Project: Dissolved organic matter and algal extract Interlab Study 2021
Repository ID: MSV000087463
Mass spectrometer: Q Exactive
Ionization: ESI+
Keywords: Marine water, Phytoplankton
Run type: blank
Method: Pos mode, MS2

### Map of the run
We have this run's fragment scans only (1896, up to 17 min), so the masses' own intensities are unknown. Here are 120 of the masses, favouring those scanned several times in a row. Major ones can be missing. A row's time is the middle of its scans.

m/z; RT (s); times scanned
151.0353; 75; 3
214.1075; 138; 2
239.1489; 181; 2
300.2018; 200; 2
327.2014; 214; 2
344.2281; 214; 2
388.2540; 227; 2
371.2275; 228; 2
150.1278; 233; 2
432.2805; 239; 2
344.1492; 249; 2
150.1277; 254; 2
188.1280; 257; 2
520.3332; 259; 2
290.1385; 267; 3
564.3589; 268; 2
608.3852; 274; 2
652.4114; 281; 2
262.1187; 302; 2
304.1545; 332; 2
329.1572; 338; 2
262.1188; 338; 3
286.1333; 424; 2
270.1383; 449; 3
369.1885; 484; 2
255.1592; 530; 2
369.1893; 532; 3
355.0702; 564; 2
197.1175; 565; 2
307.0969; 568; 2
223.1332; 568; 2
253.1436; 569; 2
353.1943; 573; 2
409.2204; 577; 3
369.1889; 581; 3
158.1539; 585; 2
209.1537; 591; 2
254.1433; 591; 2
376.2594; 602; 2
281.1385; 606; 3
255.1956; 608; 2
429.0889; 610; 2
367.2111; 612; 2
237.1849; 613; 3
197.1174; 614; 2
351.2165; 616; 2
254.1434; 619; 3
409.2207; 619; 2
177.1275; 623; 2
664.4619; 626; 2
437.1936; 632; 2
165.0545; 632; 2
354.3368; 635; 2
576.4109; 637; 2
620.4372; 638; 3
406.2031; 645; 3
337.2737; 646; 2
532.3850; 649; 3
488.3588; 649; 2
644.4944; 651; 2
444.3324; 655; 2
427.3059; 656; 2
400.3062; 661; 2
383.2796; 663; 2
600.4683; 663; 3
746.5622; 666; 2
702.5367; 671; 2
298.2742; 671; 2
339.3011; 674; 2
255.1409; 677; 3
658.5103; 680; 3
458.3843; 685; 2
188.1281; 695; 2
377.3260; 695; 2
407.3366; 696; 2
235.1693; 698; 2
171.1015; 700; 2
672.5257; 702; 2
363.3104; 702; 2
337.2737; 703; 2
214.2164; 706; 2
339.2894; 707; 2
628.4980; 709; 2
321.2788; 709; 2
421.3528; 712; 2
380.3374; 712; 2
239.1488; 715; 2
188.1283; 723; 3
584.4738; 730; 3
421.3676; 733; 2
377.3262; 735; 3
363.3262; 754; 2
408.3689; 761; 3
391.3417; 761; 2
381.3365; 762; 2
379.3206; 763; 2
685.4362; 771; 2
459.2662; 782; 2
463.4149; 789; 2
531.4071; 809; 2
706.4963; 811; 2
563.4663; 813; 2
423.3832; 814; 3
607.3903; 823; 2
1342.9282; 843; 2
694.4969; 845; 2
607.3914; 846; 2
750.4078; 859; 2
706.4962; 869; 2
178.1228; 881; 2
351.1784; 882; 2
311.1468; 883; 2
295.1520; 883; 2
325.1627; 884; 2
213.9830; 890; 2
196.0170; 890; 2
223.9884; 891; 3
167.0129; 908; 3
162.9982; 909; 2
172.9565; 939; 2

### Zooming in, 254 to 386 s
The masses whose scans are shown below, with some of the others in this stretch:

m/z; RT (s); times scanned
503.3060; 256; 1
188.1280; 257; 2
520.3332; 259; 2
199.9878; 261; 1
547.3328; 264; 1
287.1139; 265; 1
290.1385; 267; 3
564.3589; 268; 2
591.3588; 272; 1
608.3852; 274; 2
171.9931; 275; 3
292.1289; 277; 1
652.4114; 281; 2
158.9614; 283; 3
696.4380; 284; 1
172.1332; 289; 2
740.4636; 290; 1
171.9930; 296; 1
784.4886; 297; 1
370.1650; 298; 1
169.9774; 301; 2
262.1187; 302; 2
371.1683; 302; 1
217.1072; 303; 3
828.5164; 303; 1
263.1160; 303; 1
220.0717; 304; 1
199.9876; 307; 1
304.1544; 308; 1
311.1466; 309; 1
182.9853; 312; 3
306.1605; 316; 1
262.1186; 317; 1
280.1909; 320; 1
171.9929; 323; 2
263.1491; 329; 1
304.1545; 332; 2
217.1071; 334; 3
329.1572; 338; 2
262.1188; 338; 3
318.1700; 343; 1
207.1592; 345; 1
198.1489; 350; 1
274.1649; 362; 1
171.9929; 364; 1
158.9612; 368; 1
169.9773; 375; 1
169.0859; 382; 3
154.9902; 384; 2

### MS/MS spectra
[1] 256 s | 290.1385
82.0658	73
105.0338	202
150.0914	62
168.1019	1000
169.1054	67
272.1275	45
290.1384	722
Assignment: [M+H]+ of Benzoylecgonine (C16H19NO4); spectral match. O=C(OC1CC2CCC(C1C(=O)O)N2C)c1ccccc1. Class: Benzenoids > Benzene and substituted derivatives.
Assigned peaks:
82.0658: C5H8N+
105.0338: C7H5O+ benzoyl
150.0914: C9H12NO+
168.1019: C9H14NO2+
272.1275: C16H18NO3+ loss of H2O
290.1384: precursor

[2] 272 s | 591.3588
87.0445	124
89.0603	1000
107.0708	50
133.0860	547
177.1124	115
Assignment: Tentative: HO-PEG13-OH (C26H54O14, [M+H]+), OCCOCCOCCOCCOCCOCCOCCOCCOCCOCCOCCOCCOCCO, or a close isomer.
Assigned peaks:
87.0445: C4H7O2+
89.0603: C4H9O2+
133.0860: C6H13O3+
177.1124: C8H17O4+

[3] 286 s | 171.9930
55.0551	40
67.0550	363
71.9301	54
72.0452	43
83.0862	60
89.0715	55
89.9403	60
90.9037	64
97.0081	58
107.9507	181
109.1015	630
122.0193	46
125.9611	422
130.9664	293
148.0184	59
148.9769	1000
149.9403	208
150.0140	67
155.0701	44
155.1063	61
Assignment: Reads as iron adduct ion (FeC4H8N2O2+). Estimated probability 0.95.

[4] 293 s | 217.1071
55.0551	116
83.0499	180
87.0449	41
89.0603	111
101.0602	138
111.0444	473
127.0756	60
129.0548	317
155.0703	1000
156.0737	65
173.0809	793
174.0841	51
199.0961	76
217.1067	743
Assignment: Tentatively Lactone G (AA-DEG), O=C1CCCCC(=O)OCCOCCO1 or a related isomer (C10H16O5, [M+H]+). Estimated probability 0.62.
Assigned peaks:
55.0551: C4H7+
83.0499: C5H7O+
87.0449: C4H7O2+
89.0603: C4H9O2+
101.0602: C5H9O2+
111.0444: C6H7O2+
127.0756: C7H11O2+ loss of C3H6O3
129.0548: C6H9O3+ loss of C4H8O2
155.0703: C8H11O3+ loss of C2H6O2
173.0809: C8H13O4+ loss of C2H4O
199.0961: C10H15O4+ loss of H2O
217.1067: precursor
Chance of each structure for C10H16O5 [M+H]+:
Lactone G (AA-DEG), O=C1CCCCC(=O)OCCOCCO1, p=36%
not listed, p=64%

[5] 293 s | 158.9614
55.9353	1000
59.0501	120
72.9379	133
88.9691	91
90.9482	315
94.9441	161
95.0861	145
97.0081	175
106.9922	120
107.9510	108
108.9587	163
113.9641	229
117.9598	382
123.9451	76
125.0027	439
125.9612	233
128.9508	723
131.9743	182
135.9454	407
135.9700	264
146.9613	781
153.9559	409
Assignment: Likely salt cluster ion. Estimated probability 0.80.

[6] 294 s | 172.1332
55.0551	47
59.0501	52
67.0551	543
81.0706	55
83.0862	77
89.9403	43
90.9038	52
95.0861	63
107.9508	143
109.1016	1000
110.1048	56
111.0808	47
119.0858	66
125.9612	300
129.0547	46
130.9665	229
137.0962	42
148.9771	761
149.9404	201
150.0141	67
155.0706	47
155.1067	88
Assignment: Likely formula C9H14O2 ([M+NH4]+, ion C9H18NO2+). Some main peaks are unassigned, so the spectrum may be mixed.

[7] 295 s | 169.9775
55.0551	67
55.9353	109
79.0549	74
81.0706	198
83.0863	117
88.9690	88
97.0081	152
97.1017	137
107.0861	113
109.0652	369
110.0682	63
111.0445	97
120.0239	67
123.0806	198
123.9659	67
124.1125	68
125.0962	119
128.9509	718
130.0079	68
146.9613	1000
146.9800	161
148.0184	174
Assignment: No confident match or formula.

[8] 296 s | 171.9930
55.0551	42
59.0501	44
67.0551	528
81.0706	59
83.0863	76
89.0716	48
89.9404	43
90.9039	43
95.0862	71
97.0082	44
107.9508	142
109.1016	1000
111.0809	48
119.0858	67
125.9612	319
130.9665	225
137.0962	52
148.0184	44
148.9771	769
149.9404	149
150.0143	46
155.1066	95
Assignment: Reads as iron adduct ion (FeC4H8N2O2+). A better scan would help confirm this. Estimated probability 0.93.

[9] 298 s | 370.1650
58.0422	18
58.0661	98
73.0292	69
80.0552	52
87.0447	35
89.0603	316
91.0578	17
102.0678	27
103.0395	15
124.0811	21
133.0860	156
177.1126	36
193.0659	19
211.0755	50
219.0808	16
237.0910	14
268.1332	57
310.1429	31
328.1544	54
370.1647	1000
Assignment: Diacetylmorphine (Heroin), CC(=O)Oc1ccc2c3c1OC1C(OC(C)=O)C=CC4C(C2)N(C)CCC341 or a close isomer (C21H23NO5, [M+H]+). Estimated probability 0.91.
Assigned peaks:
58.0661: C3H8N+
73.0292: C3H5O2+
87.0447: C4H7O2+
103.0395: C4H7O3+
193.0659: C14H9O+
211.0755: C14H11O2+
219.0808: C16H11O+
237.0910: C16H13O2+
268.1332: C17H18NO2+
310.1429: C19H20NO3+ loss of C2H4O2
328.1544: C19H22NO4+ loss of C2H2O
370.1647: precursor
Chance of each structure for C21H23NO5 [M+H]+:
Diacetylmorphine (Heroin), CC(=O)Oc1ccc2c3c1OC1C(OC(C)=O)C=CC4C(C2)N(C)CCC341, p=24%
not listed, p=76%

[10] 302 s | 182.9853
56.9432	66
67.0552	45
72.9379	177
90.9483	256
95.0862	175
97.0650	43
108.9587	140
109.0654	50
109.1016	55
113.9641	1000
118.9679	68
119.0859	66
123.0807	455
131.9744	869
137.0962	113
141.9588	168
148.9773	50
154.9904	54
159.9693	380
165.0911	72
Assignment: Likely inorganic or metal-containing ion. Estimated probability 0.80.

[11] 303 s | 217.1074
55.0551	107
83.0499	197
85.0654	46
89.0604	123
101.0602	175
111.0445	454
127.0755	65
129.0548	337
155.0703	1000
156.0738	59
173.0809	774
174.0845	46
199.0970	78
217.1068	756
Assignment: Tentatively Lactone G (AA-DEG), O=C1CCCCC(=O)OCCOCCO1 or a related isomer (C10H16O5, [M+H]+). Estimated probability 0.62.
Assigned peaks:
55.0551: C4H7+
83.0499: C5H7O+
85.0654: C5H9O+
89.0604: C4H9O2+
101.0602: C5H9O2+
111.0445: C6H7O2+
127.0755: C7H11O2+ loss of C3H6O3
129.0548: C6H9O3+ loss of C4H8O2
155.0703: C8H11O3+ loss of C2H6O2
173.0809: C8H13O4+ loss of C2H4O
199.0970: C10H15O4+ loss of H2O
217.1068: precursor
Chance of each structure for C10H16O5 [M+H]+:
Lactone G (AA-DEG), O=C1CCCCC(=O)OCCOCCO1, p=36%
not listed, p=64%

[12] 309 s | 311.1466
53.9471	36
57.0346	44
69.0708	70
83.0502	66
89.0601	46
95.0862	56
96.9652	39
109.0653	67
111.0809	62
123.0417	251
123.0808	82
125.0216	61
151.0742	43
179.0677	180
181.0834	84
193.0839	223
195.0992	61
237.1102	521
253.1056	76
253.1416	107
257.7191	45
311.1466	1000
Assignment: Likely formula C14H24O6 ([M+Na]+, ion C14H24NaO6+). Estimated probability 0.92.
Assigned peaks:
57.0346: C3H5O+
69.0708: C5H9+
83.0502: C5H7O+
89.0601: C4H9O2+
95.0862: C7H11+
109.0653: C7H9O+
111.0809: C7H11O+
123.0417: C5H8NaO2+
125.0216: C4H6NaO3+
179.0677: C8H12NaO3+
181.0834: C8H14NaO3+
193.0839: C9H14NaO3+
195.0992: C9H16NaO3+
237.1102: C11H18NaO4+ loss of C3H6O2
311.1466: precursor

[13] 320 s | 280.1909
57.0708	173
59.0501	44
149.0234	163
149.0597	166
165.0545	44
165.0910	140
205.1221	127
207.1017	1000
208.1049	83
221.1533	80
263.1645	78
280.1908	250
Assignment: Ion formula C16H26NO3+; adduct and structure open. Estimated probability 1.00.
Assigned peaks:
57.0708: C4H9+
59.0501: C3H7O+
149.0234: C8H5O3+
149.0597: C9H9O2+
165.0545: C9H9O3+
165.0910: C10H13O2+
205.1221: C13H17O2+ loss of C3H9NO
207.1017: C12H15O3+ loss of C4H11N
221.1533: C14H21O2+ loss of C2H5NO
263.1645: C16H23O3+ loss of NH3
280.1908: precursor

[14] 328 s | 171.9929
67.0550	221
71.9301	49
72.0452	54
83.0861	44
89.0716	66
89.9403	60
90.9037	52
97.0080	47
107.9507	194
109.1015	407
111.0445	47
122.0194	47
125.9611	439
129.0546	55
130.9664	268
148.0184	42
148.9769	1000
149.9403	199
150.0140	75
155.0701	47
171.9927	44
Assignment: Likely inorganic or metal-containing ion. Estimated probability 0.80.

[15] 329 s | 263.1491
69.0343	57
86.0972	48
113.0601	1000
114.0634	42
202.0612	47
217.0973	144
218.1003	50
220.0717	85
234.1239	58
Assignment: Tentative composition C12H23O6+. Estimated probability 0.51.
Assigned peaks:
69.0343: C4H5O+
113.0601: C6H9O2+

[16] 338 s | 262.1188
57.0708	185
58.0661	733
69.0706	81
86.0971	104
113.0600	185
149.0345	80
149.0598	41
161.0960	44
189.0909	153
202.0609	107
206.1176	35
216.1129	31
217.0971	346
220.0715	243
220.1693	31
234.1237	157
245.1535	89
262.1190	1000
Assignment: [M+H]+ of C13H15N3O3; probably Imazapyr, CC(C)C1(C)NC(c2ncccc2C(=O)O)=NC1=O or a near isomer. Estimated probability 0.75.
Assigned peaks:
57.0708: C4H9+
58.0661: C3H8N+
69.0706: C5H9+
86.0971: C5H12N+
113.0600: C6H9O2+
149.0345: C7H5N2O2+
149.0598: C9H9O2+
161.0960: C11H13O+
189.0909: C12H13O2+ loss of CH3N3O
202.0609: C10H8N3O2+ loss of C3H8O
206.1176: C12H16NO2+ loss of CN2O
216.1129: C12H14N3O+ loss of CH2O2
217.0971: C12H13N2O2+ loss of CH3NO
220.0715: C10H10N3O3+ loss of C3H6
234.1237: C12H16N3O2+ loss of CO
262.1190: precursor
Chance of each structure for C13H15N3O3 [M+H]+:
Imazapyr, CC(C)C1(C)NC(c2ncccc2C(=O)O)=NC1=O, p=29%
not listed, p=71%

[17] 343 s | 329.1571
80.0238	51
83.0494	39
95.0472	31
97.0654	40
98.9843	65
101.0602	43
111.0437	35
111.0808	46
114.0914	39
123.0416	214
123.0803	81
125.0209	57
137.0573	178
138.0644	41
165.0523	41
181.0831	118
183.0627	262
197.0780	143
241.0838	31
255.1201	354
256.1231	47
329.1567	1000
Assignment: Likely formula C14H26O7 ([M+Na]+, ion C14H26NaO7+). Estimated probability 0.80.
Assigned peaks:
83.0494: C5H7O+
95.0472: C4H8NaO+
97.0654: C6H9O+
101.0602: C5H9O2+
111.0808: C7H11O+
123.0416: C5H8NaO2+
125.0209: C4H6NaO3+
137.0573: C6H10NaO2+
165.0523: C7H10NaO3+
181.0831: C8H14NaO3+
183.0627: C7H12NaO4+
197.0780: C8H14NaO4+
255.1201: C11H20NaO5+ loss of C3H6O2
329.1567: precursor

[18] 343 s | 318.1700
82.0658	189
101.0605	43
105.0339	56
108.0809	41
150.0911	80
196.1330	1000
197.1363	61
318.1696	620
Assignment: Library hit: cocaethylene; C18H23NO4; [M+H]+; CCOC(=O)C1C(OC(=O)c2ccccc2)CC2CCC1N2C. Compound class: Benzenoids > Benzene and substituted derivatives.
Assigned peaks:
82.0658: C5H8N+
105.0339: C7H5O+ benzoyl
108.0809: C7H10N+
150.0911: C9H12NO+
196.1330: C11H18NO2+
318.1696: precursor

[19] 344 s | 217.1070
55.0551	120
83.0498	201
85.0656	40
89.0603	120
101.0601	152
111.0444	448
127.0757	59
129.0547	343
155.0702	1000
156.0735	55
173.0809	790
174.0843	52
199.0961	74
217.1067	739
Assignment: Tentatively Lactone G (AA-DEG), O=C1CCCCC(=O)OCCOCCO1 or a related isomer (C10H16O5, [M+H]+). Estimated probability 0.62.
Assigned peaks:
55.0551: C4H7+
83.0498: C5H7O+
85.0656: C5H9O+
89.0603: C4H9O2+
101.0601: C5H9O2+
111.0444: C6H7O2+
127.0757: C7H11O2+ loss of C3H6O3
129.0547: C6H9O3+ loss of C4H8O2
155.0702: C8H11O3+ loss of C2H6O2
173.0809: C8H13O4+ loss of C2H4O
199.0961: C10H15O4+ loss of H2O
217.1067: precursor
Chance of each structure for C10H16O5 [M+H]+:
Lactone G (AA-DEG), O=C1CCCCC(=O)OCCOCCO1, p=36%
not listed, p=64%

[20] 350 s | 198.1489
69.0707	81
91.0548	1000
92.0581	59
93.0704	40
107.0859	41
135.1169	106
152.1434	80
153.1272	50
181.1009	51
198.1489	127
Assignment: Ion formula C11H20NO2+; adduct and structure open. Estimated probability 0.96.
Assigned peaks:
69.0707: C5H9+
91.0548: C7H7+
93.0704: C7H9+
107.0859: C8H11+ loss of C3H9NO2
152.1434: C10H18N+ loss of CH2O2
153.1272: C10H17O+ loss of CH3NO
198.1489: precursor

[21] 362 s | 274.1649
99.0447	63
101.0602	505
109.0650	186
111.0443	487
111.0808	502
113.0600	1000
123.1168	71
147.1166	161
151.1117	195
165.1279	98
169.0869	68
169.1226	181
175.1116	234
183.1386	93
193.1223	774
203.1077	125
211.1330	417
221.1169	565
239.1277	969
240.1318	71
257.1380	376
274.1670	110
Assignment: Likely formula C13H20O5 ([M+NH4]+, ion C13H24NO5+). Estimated probability 0.98.
Assigned peaks:
99.0447: C5H7O2+
101.0602: C5H9O2+
109.0650: C7H9O+
111.0443: C6H7O2+
111.0808: C7H11O+
113.0600: C6H9O2+
147.1166: C11H15+
151.1117: C10H15O+
165.1279: C11H17O+
169.0869: C9H13O3+
169.1226: C10H17O2+
175.1116: C12H15O+
183.1386: C11H19O2+ loss of C2H5NO3
193.1223: C12H17O2+
203.1077: C13H15O2+
211.1330: C12H19O3+ loss of CH5NO2
221.1169: C13H17O3+ loss of 2 H2O + NH3
239.1277: C13H19O4+ loss of H2O + NH3
257.1380: C13H21O5+ loss of NH3
274.1670: precursor
Chance of each structure for C13H20O5 [M+NH4]+:
CC1CC(C)(C2OC(=O)C(C)C(O)C2C)OC1=O, p=37%
CC(=O)C1(C)CC2(O)CC(C)(C(C)=O)OC2(C)O1, p=8%
not listed, p=55%

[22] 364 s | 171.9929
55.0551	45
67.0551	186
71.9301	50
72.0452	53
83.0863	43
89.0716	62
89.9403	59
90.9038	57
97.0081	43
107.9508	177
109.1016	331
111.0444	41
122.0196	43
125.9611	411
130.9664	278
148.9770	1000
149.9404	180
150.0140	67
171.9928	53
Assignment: Likely inorganic or metal-containing ion. Estimated probability 0.80.

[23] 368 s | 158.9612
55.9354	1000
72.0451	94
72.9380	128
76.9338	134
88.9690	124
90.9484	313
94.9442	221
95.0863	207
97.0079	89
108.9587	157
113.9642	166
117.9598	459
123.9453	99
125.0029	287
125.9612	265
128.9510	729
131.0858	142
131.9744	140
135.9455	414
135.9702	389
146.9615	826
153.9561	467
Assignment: Likely inorganic or metal-containing ion. Estimated probability 0.80.

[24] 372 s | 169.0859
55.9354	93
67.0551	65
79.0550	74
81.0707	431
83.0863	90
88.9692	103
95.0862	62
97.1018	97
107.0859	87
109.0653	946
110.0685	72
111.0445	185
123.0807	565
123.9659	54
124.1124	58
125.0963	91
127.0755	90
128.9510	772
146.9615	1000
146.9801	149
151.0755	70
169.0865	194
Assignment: Ion formula C9H13O3+; adduct and structure open. Estimated probability 0.99.
Assigned peaks:
67.0551: C5H7+
79.0550: C6H7+ loss of C3H6O3
81.0707: C6H9+ loss of C3H4O3
83.0863: C6H11+ loss of C3H2O3
95.0862: C7H11+ loss of C2H2O3
97.1018: C7H13+ loss of C2O3
107.0859: C8H11+ loss of CH2O3
109.0653: C7H9O+ loss of C2H4O2
111.0445: C6H7O2+ loss of C3H6O
127.0755: C7H11O2+ loss of C2H2O
151.0755: C9H11O2+ loss of H2O
169.0865: precursor
Chance of each structure for C9H12O3 [M+H]+:
3-methyl-2-(3-oxobutyl)-2H-furan-5-one, CC(=O)CCC1OC(=O)C=C1C, p=8%
CC(=O)CCC1=C(C)COC1=O (in silico), p=4%
3,5-dimethyl-5-(2-oxopropyl)furan-2-one, CC(=O)CC1(C)C=C(C)C(=O)O1, p=3%
not listed, p=85%

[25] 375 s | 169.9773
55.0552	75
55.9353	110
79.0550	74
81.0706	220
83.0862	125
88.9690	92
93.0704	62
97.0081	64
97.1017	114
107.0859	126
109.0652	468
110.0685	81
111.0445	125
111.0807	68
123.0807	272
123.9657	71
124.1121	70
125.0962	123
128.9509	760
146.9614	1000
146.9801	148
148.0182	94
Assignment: Not annotated.

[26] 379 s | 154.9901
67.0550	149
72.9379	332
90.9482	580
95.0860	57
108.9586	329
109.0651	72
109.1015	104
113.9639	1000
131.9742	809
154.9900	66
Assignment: Likely inorganic or metal-containing ion. Estimated probability 0.80.

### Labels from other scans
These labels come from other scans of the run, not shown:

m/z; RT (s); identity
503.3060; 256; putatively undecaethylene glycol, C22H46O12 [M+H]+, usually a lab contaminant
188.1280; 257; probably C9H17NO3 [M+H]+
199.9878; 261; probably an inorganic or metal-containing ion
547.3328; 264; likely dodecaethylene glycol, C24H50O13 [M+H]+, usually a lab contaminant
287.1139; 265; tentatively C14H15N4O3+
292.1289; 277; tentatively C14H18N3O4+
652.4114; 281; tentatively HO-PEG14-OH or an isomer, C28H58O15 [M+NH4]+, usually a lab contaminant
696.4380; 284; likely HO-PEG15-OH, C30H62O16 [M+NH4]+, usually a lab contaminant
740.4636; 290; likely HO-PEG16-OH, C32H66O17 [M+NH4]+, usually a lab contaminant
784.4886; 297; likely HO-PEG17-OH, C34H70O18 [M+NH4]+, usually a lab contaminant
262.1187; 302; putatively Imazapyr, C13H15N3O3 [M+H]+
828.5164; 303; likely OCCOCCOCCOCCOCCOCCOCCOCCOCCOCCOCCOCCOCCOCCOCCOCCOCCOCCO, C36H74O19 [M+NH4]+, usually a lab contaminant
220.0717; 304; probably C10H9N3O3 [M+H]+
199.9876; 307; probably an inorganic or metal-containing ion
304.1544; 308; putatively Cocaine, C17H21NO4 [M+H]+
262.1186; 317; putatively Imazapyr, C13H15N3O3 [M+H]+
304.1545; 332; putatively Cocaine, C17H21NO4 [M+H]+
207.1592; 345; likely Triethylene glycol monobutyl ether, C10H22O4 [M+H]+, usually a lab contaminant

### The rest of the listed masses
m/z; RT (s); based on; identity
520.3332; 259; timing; probably [M+NH4]+ of the molecule that gives 503.3060 (putatively undecaethylene glycol), usually a lab contaminant
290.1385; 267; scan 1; putatively Benzoylecgonine, C16H19NO4 [M+H]+
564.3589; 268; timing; probably [M+NH4]+ of the molecule that gives 547.3328 (likely dodecaethylene glycol), usually a lab contaminant
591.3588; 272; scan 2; tentatively HO-PEG13-OH or an isomer, C26H54O14 [M+H]+, usually a lab contaminant
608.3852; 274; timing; probably [M+NH4]+ of the molecule that gives 591.3588 (tentatively HO-PEG13-OH or an isomer), usually a lab contaminant
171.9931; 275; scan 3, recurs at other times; probably an iron adduct ion (perhaps background, or a peak's tail)
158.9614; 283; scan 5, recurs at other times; probably a salt cluster ion (perhaps background, or a peak's tail)
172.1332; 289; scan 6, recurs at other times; probably C9H14O2 [M+NH4]+ (the spectrum may be mixed) (perhaps background, or a peak's tail)
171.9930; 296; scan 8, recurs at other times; probably an iron adduct ion (perhaps background, or a peak's tail)
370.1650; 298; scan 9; Diacetylmorphine (Heroin) or an isomer, C21H23NO5 [M+H]+
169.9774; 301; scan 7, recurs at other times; unknown (perhaps background, or a peak's tail)
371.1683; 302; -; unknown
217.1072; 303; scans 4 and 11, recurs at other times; tentatively Lactone G (AA-DEG) or an isomer, C10H16O5 [M+H]+, usually a lab contaminant (perhaps background, or a peak's tail)
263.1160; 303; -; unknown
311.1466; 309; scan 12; probably C14H24O6 [M+Na]+
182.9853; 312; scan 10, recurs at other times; probably an inorganic or metal-containing ion (perhaps background, or a peak's tail)
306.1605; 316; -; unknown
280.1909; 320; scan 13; C16H26NO3+
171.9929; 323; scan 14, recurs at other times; probably an inorganic or metal-containing ion (perhaps background, or a peak's tail)
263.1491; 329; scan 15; tentatively C12H23O6+
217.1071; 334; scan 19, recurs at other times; tentatively Lactone G (AA-DEG) or an isomer, C10H16O5 [M+H]+, usually a lab contaminant (perhaps background, or a peak's tail)
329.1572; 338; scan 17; probably C14H26O7 [M+Na]+
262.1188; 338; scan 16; likely Imazapyr or an isomer, C13H15N3O3 [M+H]+
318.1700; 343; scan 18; putatively cocaethylene, C18H23NO4 [M+H]+
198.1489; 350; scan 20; C11H20NO2+
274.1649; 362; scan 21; probably C13H20O5 [M+NH4]+
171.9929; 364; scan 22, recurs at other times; probably an inorganic or metal-containing ion (perhaps background, or a peak's tail)
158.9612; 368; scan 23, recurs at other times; probably an inorganic or metal-containing ion (perhaps background, or a peak's tail)
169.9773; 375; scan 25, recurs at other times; unknown (perhaps background, or a peak's tail)
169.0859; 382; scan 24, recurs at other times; C9H13O3+ (perhaps background, or a peak's tail)
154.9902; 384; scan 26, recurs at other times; probably an inorganic or metal-containing ion (perhaps background, or a peak's tail)

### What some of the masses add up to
- At 256 s, 2 masses probably come from one molecule, putatively undecaethylene glycol (C22H46O12), usually a lab contaminant: 503.3060 [M+H]+ and 520.3332 [M+NH4]+.
- At 264 s, 2 masses probably come from one molecule, likely dodecaethylene glycol (C24H50O13), usually a lab contaminant: 547.3328 [M+H]+ and 564.3589 [M+NH4]+.
- At 272 s, 2 masses probably come from one molecule, tentatively HO-PEG13-OH or an isomer (C26H54O14), usually a lab contaminant: 591.3588 [M+H]+ and 608.3852 [M+NH4]+.